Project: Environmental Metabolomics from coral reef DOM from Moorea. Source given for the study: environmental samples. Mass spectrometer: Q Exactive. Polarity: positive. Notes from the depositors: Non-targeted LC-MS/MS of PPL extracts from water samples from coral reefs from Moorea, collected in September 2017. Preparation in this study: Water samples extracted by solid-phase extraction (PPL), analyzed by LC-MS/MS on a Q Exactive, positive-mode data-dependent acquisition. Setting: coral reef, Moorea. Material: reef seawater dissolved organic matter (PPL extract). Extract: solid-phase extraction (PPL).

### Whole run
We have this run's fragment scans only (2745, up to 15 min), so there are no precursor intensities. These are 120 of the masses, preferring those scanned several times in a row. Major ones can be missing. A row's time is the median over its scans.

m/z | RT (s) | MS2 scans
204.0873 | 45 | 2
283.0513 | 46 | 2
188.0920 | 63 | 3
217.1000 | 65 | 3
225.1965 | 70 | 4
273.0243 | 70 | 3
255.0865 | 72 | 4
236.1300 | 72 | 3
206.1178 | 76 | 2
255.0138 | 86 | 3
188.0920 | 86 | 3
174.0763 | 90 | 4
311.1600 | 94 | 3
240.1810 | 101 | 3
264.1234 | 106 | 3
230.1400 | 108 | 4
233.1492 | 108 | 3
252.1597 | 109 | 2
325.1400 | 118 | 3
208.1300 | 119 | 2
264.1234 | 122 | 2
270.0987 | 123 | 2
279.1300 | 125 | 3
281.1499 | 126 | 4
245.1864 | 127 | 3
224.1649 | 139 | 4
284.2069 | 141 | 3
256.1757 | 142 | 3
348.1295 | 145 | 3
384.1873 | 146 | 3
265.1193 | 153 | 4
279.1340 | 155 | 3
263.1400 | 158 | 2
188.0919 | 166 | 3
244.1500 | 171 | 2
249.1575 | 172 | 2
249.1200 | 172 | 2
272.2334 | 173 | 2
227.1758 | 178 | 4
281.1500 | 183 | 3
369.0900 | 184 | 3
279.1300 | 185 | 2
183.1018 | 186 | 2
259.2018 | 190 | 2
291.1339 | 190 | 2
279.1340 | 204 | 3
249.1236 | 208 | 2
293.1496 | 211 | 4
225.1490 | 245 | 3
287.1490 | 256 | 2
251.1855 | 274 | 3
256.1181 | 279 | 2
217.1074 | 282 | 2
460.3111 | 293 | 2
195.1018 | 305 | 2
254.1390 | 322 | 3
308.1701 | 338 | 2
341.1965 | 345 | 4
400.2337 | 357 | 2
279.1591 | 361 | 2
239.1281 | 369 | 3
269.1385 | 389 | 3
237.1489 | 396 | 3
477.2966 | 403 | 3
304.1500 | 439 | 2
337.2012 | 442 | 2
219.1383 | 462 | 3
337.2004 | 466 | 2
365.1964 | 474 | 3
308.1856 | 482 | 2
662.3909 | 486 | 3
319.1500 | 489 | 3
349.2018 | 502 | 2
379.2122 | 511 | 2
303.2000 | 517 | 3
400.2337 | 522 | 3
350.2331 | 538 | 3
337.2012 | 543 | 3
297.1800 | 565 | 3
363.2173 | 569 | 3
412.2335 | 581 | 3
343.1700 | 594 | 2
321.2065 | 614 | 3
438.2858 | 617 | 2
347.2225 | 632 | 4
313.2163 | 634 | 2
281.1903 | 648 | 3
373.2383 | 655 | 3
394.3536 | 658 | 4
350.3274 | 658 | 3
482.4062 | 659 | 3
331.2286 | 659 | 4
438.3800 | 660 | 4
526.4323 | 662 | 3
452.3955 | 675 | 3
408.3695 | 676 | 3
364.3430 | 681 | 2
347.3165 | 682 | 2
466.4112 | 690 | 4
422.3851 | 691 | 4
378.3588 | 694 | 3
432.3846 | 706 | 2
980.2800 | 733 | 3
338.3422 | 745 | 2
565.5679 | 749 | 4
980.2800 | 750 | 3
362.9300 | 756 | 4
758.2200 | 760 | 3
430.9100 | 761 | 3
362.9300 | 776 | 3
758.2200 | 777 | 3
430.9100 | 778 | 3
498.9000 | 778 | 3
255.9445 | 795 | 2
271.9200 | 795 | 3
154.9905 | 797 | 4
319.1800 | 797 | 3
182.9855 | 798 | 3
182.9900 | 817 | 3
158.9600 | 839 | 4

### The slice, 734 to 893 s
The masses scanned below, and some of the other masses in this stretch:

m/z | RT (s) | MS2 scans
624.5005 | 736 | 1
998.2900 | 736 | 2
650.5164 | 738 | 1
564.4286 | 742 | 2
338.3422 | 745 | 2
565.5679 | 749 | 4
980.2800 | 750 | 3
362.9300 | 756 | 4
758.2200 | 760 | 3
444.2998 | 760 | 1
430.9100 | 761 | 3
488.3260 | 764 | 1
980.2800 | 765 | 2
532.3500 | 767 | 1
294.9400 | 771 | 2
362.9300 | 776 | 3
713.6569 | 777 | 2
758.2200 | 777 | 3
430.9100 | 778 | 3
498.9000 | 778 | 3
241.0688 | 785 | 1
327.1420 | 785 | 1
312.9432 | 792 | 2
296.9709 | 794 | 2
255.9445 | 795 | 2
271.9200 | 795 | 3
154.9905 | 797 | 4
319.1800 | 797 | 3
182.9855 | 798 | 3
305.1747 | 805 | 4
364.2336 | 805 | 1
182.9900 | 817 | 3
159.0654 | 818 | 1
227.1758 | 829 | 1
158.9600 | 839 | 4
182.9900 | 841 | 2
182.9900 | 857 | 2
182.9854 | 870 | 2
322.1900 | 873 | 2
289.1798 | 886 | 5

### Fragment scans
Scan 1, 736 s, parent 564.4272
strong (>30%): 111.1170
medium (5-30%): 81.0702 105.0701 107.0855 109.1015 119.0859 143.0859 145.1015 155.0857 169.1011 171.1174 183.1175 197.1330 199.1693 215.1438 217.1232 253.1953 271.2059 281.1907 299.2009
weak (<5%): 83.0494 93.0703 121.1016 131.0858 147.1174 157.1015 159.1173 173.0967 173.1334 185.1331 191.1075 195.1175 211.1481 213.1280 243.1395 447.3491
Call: Formula candidates: C33H58NO6+ 0.89. Assuming C33H58NO6+: fragment formulas: 299.2009 C20H27O2+, 281.1907 C20H25O+, 271.2059 C19H27O+, 253.1953 C19H25+, 217.1232 C14H17O2+, 215.1438 C15H19O+, 213.1280 C15H17O+, 199.1693 C12H23O2+, 197.1330 C15H17+, 183.1175 C14H15+, 171.1174 C13H15+, 169.1011 C13H13+, 159.1173 C12H15+, 157.1015 C12H13+, 155.0857 C12H11+, 147.1174 C11H15+, 143.0859 C11H11+, 119.0859 C9H11+, 111.1170 C8H15+, 109.1015 C8H13+, 107.0855 C8H11+, 105.0701 C8H9+, 93.0703 C7H9+, 83.0494 C5H7O+, 81.0702 C6H9+.

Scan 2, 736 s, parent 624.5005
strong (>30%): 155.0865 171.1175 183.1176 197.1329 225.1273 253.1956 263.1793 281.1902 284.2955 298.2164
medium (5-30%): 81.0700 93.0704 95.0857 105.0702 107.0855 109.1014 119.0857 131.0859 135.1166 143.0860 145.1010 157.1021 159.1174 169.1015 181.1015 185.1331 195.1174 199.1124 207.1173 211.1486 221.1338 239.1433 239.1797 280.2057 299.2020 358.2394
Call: By mass alone: 171.1175 C13H15+, 169.1015 C13H13+, 159.1174 C12H15+, 143.0860 C11H11+, 135.1166 C10H15+, 119.0857 C9H11+, 109.1014 C8H13+, 107.0855 C8H11+, 105.0702 C8H9+, 95.0857 C7H11+, 93.0704 C7H9+, 81.0700 C6H9+.

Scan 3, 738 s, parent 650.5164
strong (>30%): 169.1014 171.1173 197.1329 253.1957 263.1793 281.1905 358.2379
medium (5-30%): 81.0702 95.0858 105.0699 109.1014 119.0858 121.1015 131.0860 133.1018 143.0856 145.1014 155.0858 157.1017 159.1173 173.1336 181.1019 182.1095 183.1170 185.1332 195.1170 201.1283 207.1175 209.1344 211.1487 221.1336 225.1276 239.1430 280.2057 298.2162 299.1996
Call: By mass alone: 171.1173 C13H15+, 169.1014 C13H13+, 159.1173 C12H15+, 157.1017 C12H13+, 155.0858 C12H11+, 143.0856 C11H11+, 133.1018 C10H13+, 121.1015 C9H13+, 119.0858 C9H11+, 109.1014 C8H13+, 105.0699 C8H9+, 95.0858 C7H11+, 81.0702 C6H9+. Formula candidates: C42H68NO4+ 0.42.

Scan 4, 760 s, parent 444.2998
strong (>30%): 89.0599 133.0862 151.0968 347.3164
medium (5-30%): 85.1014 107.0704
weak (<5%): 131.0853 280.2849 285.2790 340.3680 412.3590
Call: Likely 2-[2-(2-tetradecoxyethoxy)ethoxy]ethyl hydrogen sulfate, CCCCCCCCCCCCCCOCCOCCOCCOS(=O)(=O)O or a close isomer (C20H42O7S, [M+NH4]+). Class: Organic sulfuric acids and derivatives.
Fragment ions:
- 347.3164 C20H43O4+
- 151.0968 C6H15O4+
- 133.0862 C6H13O3+
- 107.0704 C4H11O3+
- 89.0599 C4H9O2+
- 85.1014 C6H13+

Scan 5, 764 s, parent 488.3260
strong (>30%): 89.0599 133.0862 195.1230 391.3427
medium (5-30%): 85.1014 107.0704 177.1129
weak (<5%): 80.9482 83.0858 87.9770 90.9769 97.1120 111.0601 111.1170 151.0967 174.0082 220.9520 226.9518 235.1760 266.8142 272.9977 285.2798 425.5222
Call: Likely CCCCCCCCCCCCCCOCCOCCOCCOCCOS(=O)(=O)O or a close isomer (C22H46O8S, [M+NH4]+). Class: Organic sulfuric acids and derivatives.
Fragment ions:
- 391.3427 C22H47O5+
- 195.1230 C8H19O5+
- 177.1129 C8H17O4+
- 133.0862 C6H13O3+
- 107.0704 C4H11O3+
- 89.0599 C4H9O2+
- 85.1014 C6H13+

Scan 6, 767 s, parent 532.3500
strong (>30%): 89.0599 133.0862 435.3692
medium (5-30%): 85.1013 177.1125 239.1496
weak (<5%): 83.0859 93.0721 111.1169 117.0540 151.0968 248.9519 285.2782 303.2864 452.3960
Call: [M+NH4]+ of C24H50O9S; a weak lead is CCCCCCCCCCCCCCOCCOCCOCCOCCOCCOS(=O)(=O)O or something close to it. Class: Organic sulfuric acids and derivatives.
Fragment ions:
- 435.3692 C24H51O6+
- 285.2782 C18H37O2+
- 239.1496 C10H23O6+
- 177.1125 C8H17O4+
- 133.0862 C6H13O3+
- 89.0599 C4H9O2+
- 85.1013 C6H13+

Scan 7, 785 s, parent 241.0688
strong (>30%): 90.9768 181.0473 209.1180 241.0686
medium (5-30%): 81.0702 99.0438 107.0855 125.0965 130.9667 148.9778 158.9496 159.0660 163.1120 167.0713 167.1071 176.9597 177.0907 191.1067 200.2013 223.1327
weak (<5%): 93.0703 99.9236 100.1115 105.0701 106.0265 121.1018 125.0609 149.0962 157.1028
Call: Neutral losses: C2H4O2 to 181.0473. By mass alone: 107.0855 C8H11+, 99.0438 C5H7O2+, 81.0702 C6H9+.

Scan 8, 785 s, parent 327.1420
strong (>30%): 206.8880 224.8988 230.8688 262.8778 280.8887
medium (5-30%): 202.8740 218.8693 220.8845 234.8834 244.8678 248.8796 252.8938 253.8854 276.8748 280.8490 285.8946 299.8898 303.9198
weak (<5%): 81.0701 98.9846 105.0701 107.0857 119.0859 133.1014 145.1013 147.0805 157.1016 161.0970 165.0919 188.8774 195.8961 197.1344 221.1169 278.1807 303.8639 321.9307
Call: Ion formula probably C14H24NaO7+. Another ion of the same compound would help confirm this. Some main peaks are unassigned, so the spectrum may be mixed.

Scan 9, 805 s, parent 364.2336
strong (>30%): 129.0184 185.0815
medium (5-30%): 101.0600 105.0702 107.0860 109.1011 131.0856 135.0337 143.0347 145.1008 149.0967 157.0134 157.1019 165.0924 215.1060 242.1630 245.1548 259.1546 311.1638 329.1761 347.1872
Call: [M+NH4]+ of C17H30O7; a weak lead is CCCCOC(=O)CC(O)(CC(=O)OCCC)C(=O)OCCCC or something close to it.
Fragment ions:
- 259.1546 C13H23O5+
- 245.1548 C16H21O2+
- 185.0815 C9H13O4+
- 157.1019 C12H13+
- 157.0134 C6H5O5+
- 149.0967 C10H13O+
- 143.0347 C6H7O4+
- 129.0184 C5H5O4+
- 109.1011 C8H13+
- 107.0860 C8H11+
- 105.0702 C8H9+
- 101.0600 C5H9O2+
Structure candidates for C17H30O7 [M+NH4]+, most likely first:
- CCCCOC(=O)CC(O)(CC(=O)OCCC)C(=O)OCCCC, p=0.41
- CCCCOC(=O)CC(O)(CC(=O)OCCCC)C(=O)OCCC (in silico), p=0.04
- CCCCOC(=O)CC(CC(=O)OC)(OCCCC)C(=O)OCC, p=0.04
- not listed, p=0.51

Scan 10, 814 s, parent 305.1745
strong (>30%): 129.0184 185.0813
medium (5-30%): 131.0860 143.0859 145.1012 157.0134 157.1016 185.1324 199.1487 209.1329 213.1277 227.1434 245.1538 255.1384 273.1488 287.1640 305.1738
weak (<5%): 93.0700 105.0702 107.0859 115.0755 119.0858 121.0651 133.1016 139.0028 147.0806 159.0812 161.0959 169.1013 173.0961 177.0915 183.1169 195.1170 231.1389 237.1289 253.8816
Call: Ion formula probably C18H25O4+. Another ion of the same compound would help confirm this.
Fragment ions:
- 305.1738 C18H25O4+ (precursor)
- 287.1640 C18H23O3+
- 273.1488 C17H21O3+
- 255.1384 C17H19O2+
- 245.1538 C16H21O2+
- 227.1434 C16H19O+
- 213.1277 C15H17O+
- 209.1329 C16H17+
- 199.1487 C15H19+
- 195.1170 C15H15+
- 185.1324 C14H17+
- 185.0813 C9H13O4+
- 157.1016 C12H13+
- 143.0859 C11H11+
- 129.0184 C5H5O4+

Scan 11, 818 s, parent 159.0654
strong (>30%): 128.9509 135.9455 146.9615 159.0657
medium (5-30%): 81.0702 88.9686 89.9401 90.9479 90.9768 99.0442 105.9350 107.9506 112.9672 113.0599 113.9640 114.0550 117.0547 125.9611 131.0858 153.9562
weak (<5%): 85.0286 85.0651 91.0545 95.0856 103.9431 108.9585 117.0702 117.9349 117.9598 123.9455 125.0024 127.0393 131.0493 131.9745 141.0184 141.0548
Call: Reads as inorganic or metal-containing ion.

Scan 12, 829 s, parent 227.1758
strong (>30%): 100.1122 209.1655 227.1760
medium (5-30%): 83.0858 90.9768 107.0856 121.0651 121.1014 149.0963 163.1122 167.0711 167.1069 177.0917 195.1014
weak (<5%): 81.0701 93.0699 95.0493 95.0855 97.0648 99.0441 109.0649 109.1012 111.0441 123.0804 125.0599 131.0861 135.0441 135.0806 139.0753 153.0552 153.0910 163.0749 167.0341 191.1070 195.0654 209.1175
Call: Ion formula probably C12H23N2O2+. A better scan would help confirm this.
Fragment ions:
- 227.1760 C12H23N2O2+ (precursor)
- 209.1655 C12H21N2O+
- 167.1069 C10H15O2+
- 163.1122 C11H15O+
- 149.0963 C10H13O+
- 135.0806 C9H11O+
- 121.1014 C9H13+
- 121.0651 C8H9O+
- 107.0856 C8H11+
- 100.1122 C6H14N+
- 93.0699 C7H9+
- 83.0858 C6H11+

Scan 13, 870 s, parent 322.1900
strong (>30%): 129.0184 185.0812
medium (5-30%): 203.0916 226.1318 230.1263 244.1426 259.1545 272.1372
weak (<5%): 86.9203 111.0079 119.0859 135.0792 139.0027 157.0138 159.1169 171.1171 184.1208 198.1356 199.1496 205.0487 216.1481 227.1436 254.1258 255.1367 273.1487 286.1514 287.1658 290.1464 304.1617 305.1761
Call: Neutral losses: C6H6 to 244.1426.

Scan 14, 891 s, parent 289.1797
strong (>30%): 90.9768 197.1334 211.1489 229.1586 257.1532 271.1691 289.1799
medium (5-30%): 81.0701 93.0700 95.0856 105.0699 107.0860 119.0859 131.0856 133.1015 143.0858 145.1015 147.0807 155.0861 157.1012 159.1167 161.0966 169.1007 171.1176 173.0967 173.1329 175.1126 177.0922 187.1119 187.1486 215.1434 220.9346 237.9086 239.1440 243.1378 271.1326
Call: Ion formula probably C18H25O3+.
Fragment ions:
- 289.1799 C18H25O3+ (precursor)
- 271.1691 C18H23O2+
- 257.1532 C17H21O2+
- 243.1378 C16H19O2+
- 239.1440 C17H19O+
- 229.1586 C16H21O+
- 215.1434 C15H19O+
- 211.1489 C16H19+
- 197.1334 C15H17+
- 187.1486 C14H19+
- 187.1119 C13H15O+
- 177.0922 C11H13O2+
- 175.1126 C12H15O+
- 173.1329 C13H17+
- 173.0967 C12H13O+
- 171.1176 C13H15+
- 169.1007 C13H13+
- 161.0966 C11H13O+
- 159.1167 C12H15+
- 157.1012 C12H13+
- 155.0861 C12H11+
- 147.0807 C10H11O+
- 143.0858 C11H11+
- 133.1015 C10H13+
- 119.0859 C9H11+
- 107.0860 C8H11+
- 105.0699 C8H9+
- 95.0856 C7H11+
- 93.0700 C7H9+
- 81.0701 C6H9+

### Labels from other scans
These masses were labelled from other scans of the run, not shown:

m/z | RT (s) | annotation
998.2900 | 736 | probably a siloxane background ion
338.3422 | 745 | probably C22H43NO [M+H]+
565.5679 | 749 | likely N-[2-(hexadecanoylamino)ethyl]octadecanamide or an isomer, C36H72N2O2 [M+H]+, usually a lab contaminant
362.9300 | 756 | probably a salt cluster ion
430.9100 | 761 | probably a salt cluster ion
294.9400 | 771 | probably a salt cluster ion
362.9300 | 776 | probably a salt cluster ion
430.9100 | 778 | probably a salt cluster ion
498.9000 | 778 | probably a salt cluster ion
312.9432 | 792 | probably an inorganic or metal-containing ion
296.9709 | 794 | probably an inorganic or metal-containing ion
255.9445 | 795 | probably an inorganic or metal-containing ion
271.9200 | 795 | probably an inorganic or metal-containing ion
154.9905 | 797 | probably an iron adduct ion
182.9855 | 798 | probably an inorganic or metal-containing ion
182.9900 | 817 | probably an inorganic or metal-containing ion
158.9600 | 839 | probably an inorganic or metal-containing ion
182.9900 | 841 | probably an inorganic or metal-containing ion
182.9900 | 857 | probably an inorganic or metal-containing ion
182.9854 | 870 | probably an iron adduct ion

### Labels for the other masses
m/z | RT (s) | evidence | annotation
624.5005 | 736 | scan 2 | unassigned
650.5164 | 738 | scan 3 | unassigned
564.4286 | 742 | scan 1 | unassigned
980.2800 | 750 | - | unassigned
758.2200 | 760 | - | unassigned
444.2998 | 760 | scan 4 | likely 2-[2-(2-tetradecoxyethoxy)ethoxy]ethyl hydrogen sulfate or an isomer, C20H42O7S [M+NH4]+, usually a lab contaminant
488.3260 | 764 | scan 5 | likely CCCCCCCCCCCCCCOCCOCCOCCOCCOS(=O)(=O)O or an isomer, C22H46O8S [M+NH4]+, usually a lab contaminant
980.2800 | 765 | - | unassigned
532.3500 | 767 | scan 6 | tentatively CCCCCCCCCCCCCCOCCOCCOCCOCCOCCOS(=O)(=O)O or an isomer, C24H50O9S [M+NH4]+, usually a lab contaminant
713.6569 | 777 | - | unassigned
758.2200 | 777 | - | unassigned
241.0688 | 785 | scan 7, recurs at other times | unassigned (perhaps background, or a peak's tail)
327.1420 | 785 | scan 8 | tentatively C14H24NaO7+ (the spectrum may be mixed)
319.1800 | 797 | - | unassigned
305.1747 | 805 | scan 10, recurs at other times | tentatively C18H25O4+ (perhaps background, or a peak's tail)
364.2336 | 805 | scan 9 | tentatively CCCCOC(=O)CC(O)(CC(=O)OCCC)C(=O)OCCCC or an isomer, C17H30O7 [M+NH4]+, usually a lab contaminant
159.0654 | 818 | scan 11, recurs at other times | probably an inorganic or metal-containing ion (perhaps background, or a peak's tail)
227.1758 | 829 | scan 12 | tentatively C12H23N2O2+
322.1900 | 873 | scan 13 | unassigned
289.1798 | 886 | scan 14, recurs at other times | tentatively C18H25O3+ (perhaps background, or a peak's tail)